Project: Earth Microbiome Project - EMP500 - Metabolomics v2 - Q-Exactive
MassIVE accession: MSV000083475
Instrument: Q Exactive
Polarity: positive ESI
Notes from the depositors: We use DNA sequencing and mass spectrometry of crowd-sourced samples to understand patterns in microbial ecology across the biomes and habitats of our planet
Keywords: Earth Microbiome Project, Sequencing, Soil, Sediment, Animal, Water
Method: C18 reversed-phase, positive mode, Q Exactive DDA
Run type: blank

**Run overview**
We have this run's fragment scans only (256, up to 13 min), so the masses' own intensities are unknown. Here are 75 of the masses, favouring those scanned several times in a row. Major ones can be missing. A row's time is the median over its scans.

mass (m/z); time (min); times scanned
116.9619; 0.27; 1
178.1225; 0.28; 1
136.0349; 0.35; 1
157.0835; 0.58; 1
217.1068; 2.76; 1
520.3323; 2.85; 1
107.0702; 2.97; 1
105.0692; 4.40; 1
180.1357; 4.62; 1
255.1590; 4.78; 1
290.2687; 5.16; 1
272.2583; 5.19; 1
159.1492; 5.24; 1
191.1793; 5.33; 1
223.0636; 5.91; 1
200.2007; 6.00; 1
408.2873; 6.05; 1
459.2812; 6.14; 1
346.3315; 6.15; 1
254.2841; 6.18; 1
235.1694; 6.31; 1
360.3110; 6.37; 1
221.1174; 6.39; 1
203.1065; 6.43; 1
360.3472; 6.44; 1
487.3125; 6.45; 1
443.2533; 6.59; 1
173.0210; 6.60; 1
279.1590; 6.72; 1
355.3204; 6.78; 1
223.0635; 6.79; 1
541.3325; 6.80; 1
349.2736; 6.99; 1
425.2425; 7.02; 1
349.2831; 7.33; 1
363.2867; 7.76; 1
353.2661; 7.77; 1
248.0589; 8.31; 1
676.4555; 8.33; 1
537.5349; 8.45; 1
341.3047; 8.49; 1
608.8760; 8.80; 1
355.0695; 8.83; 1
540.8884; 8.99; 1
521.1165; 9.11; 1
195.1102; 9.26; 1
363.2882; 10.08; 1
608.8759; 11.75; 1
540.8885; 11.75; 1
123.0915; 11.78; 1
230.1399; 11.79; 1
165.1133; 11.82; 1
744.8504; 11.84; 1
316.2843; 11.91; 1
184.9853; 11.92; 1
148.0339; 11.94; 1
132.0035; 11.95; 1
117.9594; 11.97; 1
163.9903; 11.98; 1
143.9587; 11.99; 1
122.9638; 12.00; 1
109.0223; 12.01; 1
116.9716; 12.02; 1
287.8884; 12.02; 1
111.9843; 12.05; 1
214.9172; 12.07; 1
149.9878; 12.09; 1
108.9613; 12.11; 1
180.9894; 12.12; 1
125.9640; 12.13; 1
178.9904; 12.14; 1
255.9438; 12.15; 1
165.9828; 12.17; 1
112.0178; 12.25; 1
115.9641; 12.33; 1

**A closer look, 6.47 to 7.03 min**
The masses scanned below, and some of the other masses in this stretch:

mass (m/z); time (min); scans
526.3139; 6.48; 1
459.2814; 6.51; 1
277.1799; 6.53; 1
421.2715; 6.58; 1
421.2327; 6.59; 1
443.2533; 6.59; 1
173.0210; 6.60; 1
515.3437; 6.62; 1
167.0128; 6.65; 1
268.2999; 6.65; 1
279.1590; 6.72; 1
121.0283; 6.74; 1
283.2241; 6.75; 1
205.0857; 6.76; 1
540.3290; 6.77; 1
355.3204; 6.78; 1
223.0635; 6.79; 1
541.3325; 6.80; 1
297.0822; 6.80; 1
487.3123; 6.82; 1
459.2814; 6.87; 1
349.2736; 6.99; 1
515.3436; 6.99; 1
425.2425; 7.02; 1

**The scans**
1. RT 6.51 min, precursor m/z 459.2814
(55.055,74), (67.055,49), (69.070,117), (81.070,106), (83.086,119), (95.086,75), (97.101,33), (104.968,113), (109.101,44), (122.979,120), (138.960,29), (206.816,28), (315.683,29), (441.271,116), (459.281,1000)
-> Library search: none. Formula: undetermined. Precursor loses H2O to 441.271.

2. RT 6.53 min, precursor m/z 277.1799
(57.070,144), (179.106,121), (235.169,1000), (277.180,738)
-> Tentatively (2,6-ditert-butyl-4-formylphenyl) acetate, CC(=O)Oc1c(C(C)(C)C)cc(C=O)cc1C(C)(C)C or a related isomer (C17H24O3, [M+H]+). Confidence 0.50.
Chance of each structure for C17H24O3 [M+H]+:
(2,6-ditert-butyl-4-formylphenyl) acetate, CC(=O)Oc1c(C(C)(C)C)cc(C=O)cc1C(C)(C)C: 23%
(2,4-ditert-butyl-6-formylphenyl) acetate, CC(=O)Oc1c(C=O)cc(C(C)(C)C)cc1C(C)(C)C: 5%
(3,6-ditert-butyl-2-formylphenyl) acetate, CC(=O)Oc1c(C(C)(C)C)ccc(C(C)(C)C)c1C=O: 3%
CC(=O)OC=C1C=C(C(C)(C)C)C(=O)C(C(C)(C)C)=C1: 3%
something else: 66%
Peak formulas, by exact mass:
57.070 C4H9+
179.106 C11H15O2+
235.169 C15H23O2+
277.180 precursor

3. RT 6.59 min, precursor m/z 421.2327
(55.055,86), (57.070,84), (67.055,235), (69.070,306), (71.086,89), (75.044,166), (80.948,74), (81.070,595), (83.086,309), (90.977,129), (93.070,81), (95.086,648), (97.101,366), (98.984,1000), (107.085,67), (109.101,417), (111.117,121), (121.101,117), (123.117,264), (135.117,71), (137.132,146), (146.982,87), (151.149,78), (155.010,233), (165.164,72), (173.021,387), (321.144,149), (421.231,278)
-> Tentatively Tri(butoxyethyl)phosphate, CCCCOCCOP(=O)(OCCOCCCC)OCCOCCCC or a related isomer (C18H39O7P, [M+Na]+). Confidence 0.55.
Chance of each structure for C18H39O7P [M+Na]+:
Tri(butoxyethyl)phosphate, CCCCOCCOP(=O)(OCCOCCCC)OCCOCCCC: 26%
tris[2-(2-methylpropoxy)ethyl] phosphate, CC(C)COCCOP(=O)(OCCOCC(C)C)OCCOCC(C)C: 4%
something else: 70%
Peak formulas, by exact mass:
55.055 C4H7+
57.070 C4H9+
67.055 C5H7+
69.070 C5H9+
71.086 C5H11+
75.044 C3H7O2+
81.070 C6H9+
83.086 C6H11+
93.070 C7H9+
95.086 C7H11+
97.101 C7H13+
107.085 C8H11+
109.101 C8H13+
111.117 C8H15+
121.101 C9H13+
123.117 C9H15+
135.117 C10H15+
137.132 C10H17+
146.982 C2H5NaO4P+
151.149 C11H19+
165.164 C12H21+
321.144 C12H27NaO6P+
421.231 precursor

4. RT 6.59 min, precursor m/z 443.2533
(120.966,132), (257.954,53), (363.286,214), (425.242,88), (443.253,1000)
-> C21H41NaO6P+; most likely C21H41O6P as [M+Na]+. No structure assigned. Confidence 0.72.
Peak formulas, by exact mass:
363.286 C21H40NaO3+
425.242 C21H39NaO5P+
443.253 precursor

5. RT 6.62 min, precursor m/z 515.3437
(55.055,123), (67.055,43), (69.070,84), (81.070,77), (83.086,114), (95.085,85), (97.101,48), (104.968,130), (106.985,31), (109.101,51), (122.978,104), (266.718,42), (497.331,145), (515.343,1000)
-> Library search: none. Formula: undetermined.

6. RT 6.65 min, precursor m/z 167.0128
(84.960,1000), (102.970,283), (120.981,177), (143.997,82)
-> Likely inorganic or metal-containing ion. Confidence 0.80.

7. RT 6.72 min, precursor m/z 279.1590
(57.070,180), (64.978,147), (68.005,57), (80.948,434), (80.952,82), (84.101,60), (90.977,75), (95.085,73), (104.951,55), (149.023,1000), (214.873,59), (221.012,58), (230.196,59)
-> Tentatively Dibutyl phthalate, CCCCOC(=O)c1ccccc1C(=O)OCCCC or a related isomer (C16H22O4, [M+H]+). A better scan would help confirm this. Confidence 0.62.
Peak formulas, by exact mass:
57.070 C4H9+
95.085 C7H11+
149.023 C8H5O3+

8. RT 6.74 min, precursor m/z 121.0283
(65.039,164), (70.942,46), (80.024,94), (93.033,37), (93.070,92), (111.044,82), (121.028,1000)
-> Likely Salicylic acid, O=C(O)c1ccccc1O (C7H6O3, [M+H-H2O]+).

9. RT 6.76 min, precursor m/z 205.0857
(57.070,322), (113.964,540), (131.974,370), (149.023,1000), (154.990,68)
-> Likely Monobutyl phthalate, CCCCOC(=O)c1ccccc1C(=O)O (C12H14O4, [M+H-H2O]+). Confidence 0.74.
Chance of each structure for C12H14O4 [M+H-H2O]+:
Monobutyl phthalate, CCCCOC(=O)c1ccccc1C(=O)O: 74%
something else: 26%
Peak formulas, by exact mass:
57.070 C4H9+ (*CCCC)
149.023 C8H5O3+ (*C(=O)c1ccccc1C(=O)O)

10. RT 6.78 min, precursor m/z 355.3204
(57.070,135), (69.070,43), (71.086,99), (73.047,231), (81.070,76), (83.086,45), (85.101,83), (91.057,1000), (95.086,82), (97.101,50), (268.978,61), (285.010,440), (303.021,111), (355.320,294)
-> Ion formula C22H43O3+; adduct and structure open. A better scan would help confirm this. Some main peaks are unassigned, so the spectrum may be mixed.

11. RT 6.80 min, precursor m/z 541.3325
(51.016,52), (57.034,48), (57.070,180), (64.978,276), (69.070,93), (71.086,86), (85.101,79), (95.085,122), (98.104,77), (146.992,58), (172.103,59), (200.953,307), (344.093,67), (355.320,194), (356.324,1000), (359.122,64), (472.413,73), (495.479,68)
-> Ion formula C25H51NO9P+; adduct and structure open. What was isolated is the M+1 isotope of that ion.

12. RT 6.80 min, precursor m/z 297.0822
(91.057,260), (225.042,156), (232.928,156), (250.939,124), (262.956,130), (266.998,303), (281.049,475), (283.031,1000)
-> Probably not a sample metabolite as such: iron adduct ion, FeC10H25O4S+. Confidence 0.68.

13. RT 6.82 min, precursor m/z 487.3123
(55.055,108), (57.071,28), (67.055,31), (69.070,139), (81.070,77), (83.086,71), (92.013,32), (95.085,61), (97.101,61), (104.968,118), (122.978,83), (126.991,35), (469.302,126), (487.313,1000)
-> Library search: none. Formula: undetermined. Precursor loses H2O to 469.302.

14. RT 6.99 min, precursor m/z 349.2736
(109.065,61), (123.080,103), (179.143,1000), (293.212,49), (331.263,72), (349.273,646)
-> Tentatively 12,15-Epoxy-13,14-dimethyleicosa-10,12,14-trienoic acid, CCCCCc1oc(C=CCCCCCCCCC(=O)O)c(C)c1C or a related isomer (C22H36O3, [M+H]+). Confidence 0.51.
Chance of each structure for C22H36O3 [M+H]+:
12,15-Epoxy-13,14-dimethyleicosa-10,12,14-trienoic acid, CCCCCc1oc(C=CCCCCCCCCC(=O)O)c(C)c1C: 30%
10-(4-octylfuran-3-yl)dec-8-enoic acid, CCCCCCCCc1cocc1CC=CCCCCCCC(=O)O: 4%
something else: 66%
Peak formulas, by exact mass:
109.065 C7H9O+
123.080 C8H11O+
179.143 C12H19O+
331.263 C22H35O2+
349.273 precursor

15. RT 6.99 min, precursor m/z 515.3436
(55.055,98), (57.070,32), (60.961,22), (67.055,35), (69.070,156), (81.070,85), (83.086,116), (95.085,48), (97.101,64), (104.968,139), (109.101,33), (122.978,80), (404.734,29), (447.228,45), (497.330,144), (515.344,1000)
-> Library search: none. Formula: undetermined.

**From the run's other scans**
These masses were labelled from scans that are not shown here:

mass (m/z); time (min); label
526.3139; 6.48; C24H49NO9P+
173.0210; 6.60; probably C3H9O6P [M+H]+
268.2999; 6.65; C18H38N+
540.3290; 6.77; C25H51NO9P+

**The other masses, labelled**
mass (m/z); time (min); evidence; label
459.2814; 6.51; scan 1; unknown
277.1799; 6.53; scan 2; tentatively (2,6-ditert-butyl-4-formylphenyl) acetate or an isomer, C17H24O3 [M+H]+, usually a lab contaminant
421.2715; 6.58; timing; probably [M+H]+ of the molecule that gives 443.2533 (C21H41O6P)
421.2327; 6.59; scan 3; tentatively Tri(butoxyethyl)phosphate or an isomer, C18H39O7P [M+Na]+, usually a lab contaminant
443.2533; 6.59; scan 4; probably C21H41O6P [M+Na]+
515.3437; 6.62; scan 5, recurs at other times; unknown (perhaps background, or a peak's tail)
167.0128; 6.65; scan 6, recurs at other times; probably an inorganic or metal-containing ion (perhaps background, or a peak's tail)
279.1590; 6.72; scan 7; tentatively Dibutyl phthalate or an isomer, C16H22O4 [M+H]+, usually a lab contaminant
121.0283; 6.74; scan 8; likely Salicylic acid, C7H6O3 [M+H-H2O]+
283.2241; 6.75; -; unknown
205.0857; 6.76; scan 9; likely Monobutyl phthalate, C12H14O4 [M+H-H2O]+, usually a lab contaminant
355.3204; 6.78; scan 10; probably C22H43O3+ (the spectrum may be mixed)
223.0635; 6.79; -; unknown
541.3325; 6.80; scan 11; perhaps an isotope peak of C25H51NO9P+
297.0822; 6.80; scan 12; probably an iron adduct ion
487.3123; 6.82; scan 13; unknown
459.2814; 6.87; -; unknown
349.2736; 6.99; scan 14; tentatively 12,15-Epoxy-13,14-dimethyleicosa-10,12,14-trienoic acid or an isomer, C22H36O3 [M+H]+
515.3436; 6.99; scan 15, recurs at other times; unknown (perhaps background, or a peak's tail)
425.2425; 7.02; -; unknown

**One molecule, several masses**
- At 6.59 min, 2 masses probably come from one molecule, C21H41O6P: 443.2533 [M+Na]+ and 421.2715 [M+H]+.